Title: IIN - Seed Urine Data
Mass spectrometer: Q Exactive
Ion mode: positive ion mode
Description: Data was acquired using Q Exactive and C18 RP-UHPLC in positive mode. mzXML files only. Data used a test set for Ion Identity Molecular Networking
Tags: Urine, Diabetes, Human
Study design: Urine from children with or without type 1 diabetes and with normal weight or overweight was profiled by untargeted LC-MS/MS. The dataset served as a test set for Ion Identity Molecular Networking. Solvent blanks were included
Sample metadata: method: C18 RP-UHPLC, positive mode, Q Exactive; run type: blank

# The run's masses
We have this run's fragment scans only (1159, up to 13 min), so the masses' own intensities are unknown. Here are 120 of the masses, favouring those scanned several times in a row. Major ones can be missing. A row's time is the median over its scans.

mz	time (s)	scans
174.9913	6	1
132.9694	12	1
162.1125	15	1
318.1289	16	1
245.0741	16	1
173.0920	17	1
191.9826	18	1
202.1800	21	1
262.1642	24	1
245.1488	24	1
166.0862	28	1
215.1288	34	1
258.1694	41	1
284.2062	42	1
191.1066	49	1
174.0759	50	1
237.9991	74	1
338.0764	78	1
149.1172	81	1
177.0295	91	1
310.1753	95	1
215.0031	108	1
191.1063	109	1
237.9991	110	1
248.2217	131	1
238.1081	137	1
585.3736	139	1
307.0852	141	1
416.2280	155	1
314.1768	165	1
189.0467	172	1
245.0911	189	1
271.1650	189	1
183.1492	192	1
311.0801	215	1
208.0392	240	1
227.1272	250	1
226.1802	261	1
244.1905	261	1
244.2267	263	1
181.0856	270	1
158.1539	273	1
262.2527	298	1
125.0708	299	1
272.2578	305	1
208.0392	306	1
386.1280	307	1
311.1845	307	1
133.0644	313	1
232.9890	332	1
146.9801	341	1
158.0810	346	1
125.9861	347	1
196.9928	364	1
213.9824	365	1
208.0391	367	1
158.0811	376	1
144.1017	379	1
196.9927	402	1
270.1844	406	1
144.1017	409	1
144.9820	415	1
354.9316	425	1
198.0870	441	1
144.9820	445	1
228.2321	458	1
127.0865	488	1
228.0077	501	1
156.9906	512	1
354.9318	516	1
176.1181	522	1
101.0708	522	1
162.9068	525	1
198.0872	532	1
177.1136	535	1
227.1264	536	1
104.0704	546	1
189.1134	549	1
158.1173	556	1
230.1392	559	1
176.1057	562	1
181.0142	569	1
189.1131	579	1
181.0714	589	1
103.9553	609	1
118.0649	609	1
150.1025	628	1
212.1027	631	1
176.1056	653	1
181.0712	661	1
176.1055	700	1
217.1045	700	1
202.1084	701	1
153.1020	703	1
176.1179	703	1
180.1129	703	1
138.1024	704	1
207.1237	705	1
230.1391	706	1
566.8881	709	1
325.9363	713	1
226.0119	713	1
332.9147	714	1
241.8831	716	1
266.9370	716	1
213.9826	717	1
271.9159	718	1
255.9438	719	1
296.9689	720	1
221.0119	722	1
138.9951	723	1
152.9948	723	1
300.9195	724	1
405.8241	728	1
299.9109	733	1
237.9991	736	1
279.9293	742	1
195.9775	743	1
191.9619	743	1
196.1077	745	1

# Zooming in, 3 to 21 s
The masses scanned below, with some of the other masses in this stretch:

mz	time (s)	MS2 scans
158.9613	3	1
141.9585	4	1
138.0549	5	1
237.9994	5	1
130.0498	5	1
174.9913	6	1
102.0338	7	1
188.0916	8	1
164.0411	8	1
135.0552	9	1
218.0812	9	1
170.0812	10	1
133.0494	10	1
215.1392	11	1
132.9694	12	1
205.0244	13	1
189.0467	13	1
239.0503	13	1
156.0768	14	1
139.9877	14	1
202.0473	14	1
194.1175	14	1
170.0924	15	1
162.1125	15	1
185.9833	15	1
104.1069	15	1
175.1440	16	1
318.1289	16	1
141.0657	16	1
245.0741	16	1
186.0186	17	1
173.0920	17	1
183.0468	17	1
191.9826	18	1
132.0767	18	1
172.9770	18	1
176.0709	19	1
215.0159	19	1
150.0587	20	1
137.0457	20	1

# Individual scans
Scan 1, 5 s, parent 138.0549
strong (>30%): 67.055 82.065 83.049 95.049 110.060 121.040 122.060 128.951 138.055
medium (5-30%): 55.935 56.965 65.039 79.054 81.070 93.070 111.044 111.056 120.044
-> The ion is C7H8NO2+.
Peak assignments:
- 138.055 precursor
- 120.044 C7H6NO+
- 111.044 C6H7O2+
- 110.060 C6H8NO+
- 95.049 C6H7O+
- 83.049 C5H7O+
- 82.065 C5H8N+
- 79.054 C6H7+
- 67.055 C5H7+
- 65.039 C5H5+

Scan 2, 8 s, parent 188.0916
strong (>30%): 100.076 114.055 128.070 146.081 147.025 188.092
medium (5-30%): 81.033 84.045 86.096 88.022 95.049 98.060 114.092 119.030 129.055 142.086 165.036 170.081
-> Likely formula C8H13NO4 ([M+H]+, ion C8H14NO4+).
Peak assignments:
- 188.092 precursor
- 170.081 C8H12NO3+
- 146.081 C6H12NO3+
- 142.086 C7H12NO2+
- 129.055 C6H9O3+
- 128.070 C6H10NO2+
- 114.092 C6H12NO+
- 114.055 C5H8NO2+
- 100.076 C5H10NO+
- 98.060 C5H8NO+
- 95.049 C6H7O+
- 86.096 C5H12N+
- 84.045 C4H6NO+
- 81.033 C5H5O+

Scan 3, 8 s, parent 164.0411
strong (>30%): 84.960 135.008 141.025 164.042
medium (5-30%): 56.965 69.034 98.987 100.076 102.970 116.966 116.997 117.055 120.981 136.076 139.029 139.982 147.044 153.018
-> No annotation.

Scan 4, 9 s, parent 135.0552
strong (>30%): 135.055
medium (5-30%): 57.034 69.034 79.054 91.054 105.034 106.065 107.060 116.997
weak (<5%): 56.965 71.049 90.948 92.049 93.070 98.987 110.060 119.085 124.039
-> The ion is C7H7N2O+.

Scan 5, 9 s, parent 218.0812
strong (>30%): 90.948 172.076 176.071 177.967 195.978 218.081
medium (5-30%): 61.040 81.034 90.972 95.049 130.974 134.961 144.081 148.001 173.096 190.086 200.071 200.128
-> Best ion formula, uncertain: C12H12NO3+. Some main peaks are unassigned, so the spectrum may be mixed.

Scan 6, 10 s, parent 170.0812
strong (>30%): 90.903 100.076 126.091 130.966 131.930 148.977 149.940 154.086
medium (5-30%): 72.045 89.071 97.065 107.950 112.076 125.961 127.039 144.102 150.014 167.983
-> Best ion formula, uncertain: C8H12NO3+. A better scan would help confirm this. Some main peaks are unassigned, so the spectrum may be mixed.

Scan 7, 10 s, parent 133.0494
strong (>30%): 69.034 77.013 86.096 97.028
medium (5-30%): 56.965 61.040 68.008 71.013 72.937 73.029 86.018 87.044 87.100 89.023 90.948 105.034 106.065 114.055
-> Losses from the precursor: 2 H2O to 97.028, CH2O2 to 87.044, C2H4O2 to 73.029, CH2O2 + H2O to 69.034. By mass alone: 89.023 C3H5O3+, 87.044 C4H7O2+, 73.029 C3H5O2+, 71.013 C3H3O2+, 69.034 C4H5O+.

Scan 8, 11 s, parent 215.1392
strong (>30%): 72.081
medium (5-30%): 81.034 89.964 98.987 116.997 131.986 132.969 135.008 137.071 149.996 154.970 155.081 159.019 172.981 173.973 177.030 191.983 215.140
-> Best ion formula, uncertain: C10H19N2O3+. A better scan would help confirm this. Some main peaks are unassigned, so the spectrum may be mixed.

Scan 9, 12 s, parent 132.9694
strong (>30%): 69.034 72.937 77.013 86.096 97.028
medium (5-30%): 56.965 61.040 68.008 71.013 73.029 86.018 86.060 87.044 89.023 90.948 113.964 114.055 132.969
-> No annotation.

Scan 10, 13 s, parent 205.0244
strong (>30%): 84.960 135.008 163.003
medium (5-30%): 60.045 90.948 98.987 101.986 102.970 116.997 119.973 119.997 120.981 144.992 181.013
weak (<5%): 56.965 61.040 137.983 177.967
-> Probably not a sample metabolite as such: calcium adduct ion, CaC3H9N4O4+.

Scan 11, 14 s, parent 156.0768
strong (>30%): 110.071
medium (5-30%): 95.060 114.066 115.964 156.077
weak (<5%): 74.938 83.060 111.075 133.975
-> Likely histidine, NC(Cc1c[nH]cn1)C(=O)O (C6H9N3O2, [M+H]+). Likely class: Carboxylic acids and derivatives.
Peak assignments:
- 156.077 precursor
- 114.066 C4H8N3O+
- 110.071 C5H8N3+ histidine immonium
- 95.060 C5H7N2+
Candidates for C6H9N3O2 [M+H]+, with the chance of each:
- histidine, NC(Cc1c[nH]cn1)C(=O)O (86%)
- not listed (14%)

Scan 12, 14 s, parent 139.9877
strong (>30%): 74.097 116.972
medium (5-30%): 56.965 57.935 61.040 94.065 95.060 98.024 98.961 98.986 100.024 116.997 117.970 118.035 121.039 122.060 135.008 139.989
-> Unassigned.

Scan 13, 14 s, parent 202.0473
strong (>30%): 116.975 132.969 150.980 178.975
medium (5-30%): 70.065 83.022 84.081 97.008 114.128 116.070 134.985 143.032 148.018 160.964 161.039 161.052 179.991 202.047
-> Best ion formula, uncertain: C9H9NNaO3+. Another ion of the same compound would help confirm this. Some main peaks are unassigned, so the spectrum may be mixed.

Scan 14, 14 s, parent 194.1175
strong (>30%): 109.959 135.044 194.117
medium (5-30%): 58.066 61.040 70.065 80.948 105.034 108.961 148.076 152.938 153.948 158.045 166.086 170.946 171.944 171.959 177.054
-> Likely formula C11H15NO2 ([M+H]+, ion C11H16NO2+).

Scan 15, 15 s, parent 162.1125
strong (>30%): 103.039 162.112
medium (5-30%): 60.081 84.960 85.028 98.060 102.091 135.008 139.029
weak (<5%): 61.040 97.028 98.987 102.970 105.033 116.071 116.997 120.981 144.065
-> The ion is C7H16NO3+. Likely class: Organonitrogen compounds.
Peak assignments:
- 162.112 precursor
- 116.071 C5H10NO2+
- 103.039 C4H7O3+
- 102.091 C5H12NO+
- 98.060 C5H8NO+
- 85.028 C4H5O2+
- 60.081 C3H10N+

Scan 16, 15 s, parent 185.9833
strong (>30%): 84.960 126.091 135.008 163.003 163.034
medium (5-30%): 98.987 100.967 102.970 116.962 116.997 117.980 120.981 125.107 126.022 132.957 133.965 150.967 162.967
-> Likely inorganic or metal-containing ion.

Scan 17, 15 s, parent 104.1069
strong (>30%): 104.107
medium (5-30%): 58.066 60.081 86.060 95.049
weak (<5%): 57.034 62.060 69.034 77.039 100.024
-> Likely Choline, C[N+](C)(C)CCO (C5H14NO, [M]+). Likely class: Organonitrogen compounds.
Peak assignments:
- 104.107 precursor
- 62.060 C2H8NO+
- 60.081 C3H10N+ protonated trimethylamine
- 58.066 C3H8N+ dimethyliminium
- 57.034 C3H5O+
Candidates for C5H14NO [M]+, with the chance of each:
- Choline, C[N+](C)(C)CCO (88%)
- not listed (12%)

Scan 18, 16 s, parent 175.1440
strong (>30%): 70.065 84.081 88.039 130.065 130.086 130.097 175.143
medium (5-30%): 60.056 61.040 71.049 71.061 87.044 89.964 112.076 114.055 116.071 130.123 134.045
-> Best ion formula, uncertain: C8H19N2O2+.
Peak assignments:
- 175.143 precursor
- 130.123 C7H16NO+
- 130.086 C6H12NO2+
- 116.071 C5H10NO2+
- 112.076 C6H10NO+
- 88.039 C3H6NO2+
- 87.044 C4H7O2+
- 84.081 C5H10N+
- 71.061 C3H7N2+
- 71.049 C4H7O+
- 70.065 C4H8N+

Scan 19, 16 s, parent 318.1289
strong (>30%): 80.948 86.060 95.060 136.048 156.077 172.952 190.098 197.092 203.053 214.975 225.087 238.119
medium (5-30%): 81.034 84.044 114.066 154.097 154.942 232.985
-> Best ion formula, uncertain: C12H20N3O7+.
Peak assignments:
- 238.119 C11H16N3O3+
- 225.087 C10H13N2O4+
- 203.053 C6H9N3O5+•
- 197.092 C9H13N2O3+
- 190.098 C10H12N3O+
- 156.077 C6H10N3O2+
- 154.097 C7H12N3O+
- 114.066 C4H8N3O+
- 95.060 C5H7N2+
- 86.060 C4H8NO+
- 84.044 C4H6NO+
- 81.034 C5H5O+

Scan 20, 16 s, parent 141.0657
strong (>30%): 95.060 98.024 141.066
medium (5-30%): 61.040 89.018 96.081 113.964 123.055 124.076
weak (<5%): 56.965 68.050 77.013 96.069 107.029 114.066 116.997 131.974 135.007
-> Likely formula C6H8N2O2 ([M+H]+, ion C6H9N2O2+).
Peak assignments:
- 141.066 precursor
- 123.055 C6H7N2O+
- 98.024 C4H4NO2+
- 95.060 C5H7N2+
- 77.013 C4HN2+
- 68.050 C4H6N+

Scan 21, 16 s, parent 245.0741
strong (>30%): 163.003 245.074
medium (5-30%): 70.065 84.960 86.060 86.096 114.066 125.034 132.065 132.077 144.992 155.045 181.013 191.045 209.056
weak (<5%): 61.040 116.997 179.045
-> The ion is C7H14N2NaO6+. Another ion of the same compound would help confirm this.

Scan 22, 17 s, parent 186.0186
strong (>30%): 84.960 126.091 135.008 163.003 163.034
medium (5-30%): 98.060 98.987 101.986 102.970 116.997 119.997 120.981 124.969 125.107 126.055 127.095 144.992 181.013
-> Unassigned.

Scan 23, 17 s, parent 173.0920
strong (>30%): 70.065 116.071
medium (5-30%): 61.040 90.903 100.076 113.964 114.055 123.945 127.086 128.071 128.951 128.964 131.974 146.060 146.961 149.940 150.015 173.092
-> Likely formula C7H12N2O3 ([M+H]+, ion C7H13N2O3+). Likely class: Carboxylic acids and derivatives.
Peak assignments:
- 173.092 precursor
- 128.071 C6H10NO2+
- 127.086 C6H11N2O+
- 116.071 C5H10NO2+
- 114.055 C5H8NO2+
- 100.076 C5H10NO+
- 70.065 C4H8N+
Candidates for C7H12N2O3 [M+H]+, with the chance of each:
- Glycyl-L-proline, NCC(=O)N1CCCC1C(=O)O (24%)
- not listed (76%)

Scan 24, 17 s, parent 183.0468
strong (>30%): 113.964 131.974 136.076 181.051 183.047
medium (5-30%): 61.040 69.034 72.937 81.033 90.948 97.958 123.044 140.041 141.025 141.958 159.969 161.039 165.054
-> Probably not a sample metabolite as such: iron adduct ion, FeC8H15O+.

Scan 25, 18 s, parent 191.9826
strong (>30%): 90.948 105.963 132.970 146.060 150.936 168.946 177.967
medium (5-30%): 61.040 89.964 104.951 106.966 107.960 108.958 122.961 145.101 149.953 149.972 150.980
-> Likely inorganic or metal-containing ion.

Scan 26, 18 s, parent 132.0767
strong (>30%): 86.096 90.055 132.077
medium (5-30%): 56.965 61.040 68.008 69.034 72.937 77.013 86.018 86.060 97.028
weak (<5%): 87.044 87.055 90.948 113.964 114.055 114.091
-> [M+H]+ of C4H9N3O2; best candidate, uncertain: Creatine, CN(CC(=O)O)C(=N)N. Likely class: Carboxylic acids and derivatives. A better scan would help confirm this.
Peak assignments:
- 132.077 precursor
- 90.055 C3H8NO2+
Candidates for C4H9N3O2 [M+H]+, with the chance of each:
- Creatine, CN(CC(=O)O)C(=N)N (67%)
- not listed (33%)

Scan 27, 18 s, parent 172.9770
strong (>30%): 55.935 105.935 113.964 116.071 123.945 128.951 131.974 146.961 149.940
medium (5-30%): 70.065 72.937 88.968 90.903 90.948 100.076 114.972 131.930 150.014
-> Likely inorganic or metal-containing ion.

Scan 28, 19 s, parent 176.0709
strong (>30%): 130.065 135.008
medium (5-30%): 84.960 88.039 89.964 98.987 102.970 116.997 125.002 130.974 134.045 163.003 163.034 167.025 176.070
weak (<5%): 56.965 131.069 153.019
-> [M+H]+ of C10H9NO2; best candidate, uncertain: Indole-3-acetic acid, O=C(O)Cc1c[nH]c2ccccc12.
Peak assignments:
- 176.070 precursor
- 130.065 C9H8N+
- 88.039 C3H6NO2+
Candidates for C10H9NO2 [M+H]+, with the chance of each:
- Indole-3-acetic acid, O=C(O)Cc1c[nH]c2ccccc12 (53%)
- not listed (47%)

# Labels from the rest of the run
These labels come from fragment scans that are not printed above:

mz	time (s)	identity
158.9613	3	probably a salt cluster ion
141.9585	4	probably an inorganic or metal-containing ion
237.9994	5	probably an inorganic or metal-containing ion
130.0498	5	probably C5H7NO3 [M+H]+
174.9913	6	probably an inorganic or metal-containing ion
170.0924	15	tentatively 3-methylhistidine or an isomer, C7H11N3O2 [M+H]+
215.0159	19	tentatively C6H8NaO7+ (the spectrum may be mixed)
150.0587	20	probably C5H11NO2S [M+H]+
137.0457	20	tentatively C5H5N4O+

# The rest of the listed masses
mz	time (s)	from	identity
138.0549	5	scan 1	C7H8NO2+
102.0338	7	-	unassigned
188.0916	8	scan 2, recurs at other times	probably C8H13NO4 [M+H]+ (perhaps background, or a peak's tail)
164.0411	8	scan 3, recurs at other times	unassigned (perhaps background, or a peak's tail)
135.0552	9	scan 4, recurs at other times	probably C7H7N2O+ (perhaps background, or a peak's tail)
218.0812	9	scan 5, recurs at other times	tentatively C12H12NO3+ (the spectrum may be mixed) (perhaps background, or a peak's tail)
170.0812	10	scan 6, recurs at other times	tentatively C8H12NO3+ (the spectrum may be mixed) (perhaps background, or a peak's tail)
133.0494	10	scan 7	unassigned
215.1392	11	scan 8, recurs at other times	tentatively C10H19N2O3+ (the spectrum may be mixed) (perhaps background, or a peak's tail)
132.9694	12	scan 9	unassigned
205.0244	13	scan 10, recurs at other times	probably a calcium adduct ion (perhaps background, or a peak's tail)
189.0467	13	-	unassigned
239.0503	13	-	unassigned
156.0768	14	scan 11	likely histidine, C6H9N3O2 [M+H]+
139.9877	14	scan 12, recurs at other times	unassigned (perhaps background, or a peak's tail)
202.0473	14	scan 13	tentatively C9H9NNaO3+ (the spectrum may be mixed)
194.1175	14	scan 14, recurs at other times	probably C11H15NO2 [M+H]+ (perhaps background, or a peak's tail)
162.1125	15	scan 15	C7H16NO3+
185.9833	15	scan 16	probably an inorganic or metal-containing ion
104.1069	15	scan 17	likely Choline, C5H14NO [M]+
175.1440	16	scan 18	tentatively C8H19N2O2+
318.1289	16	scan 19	tentatively C12H20N3O7+
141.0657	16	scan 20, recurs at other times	probably C6H8N2O2 [M+H]+ (perhaps background, or a peak's tail)
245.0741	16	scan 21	probably C7H14N2NaO6+
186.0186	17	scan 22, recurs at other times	unassigned (perhaps background, or a peak's tail)
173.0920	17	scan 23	probably C7H12N2O3 [M+H]+
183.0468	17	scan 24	probably an iron adduct ion
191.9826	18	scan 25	probably an inorganic or metal-containing ion
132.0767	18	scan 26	tentatively Creatine, C4H9N3O2 [M+H]+
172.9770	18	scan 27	probably an inorganic or metal-containing ion
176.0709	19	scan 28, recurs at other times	tentatively Indole-3-acetic acid, C10H9NO2 [M+H]+ (perhaps background, or a peak's tail)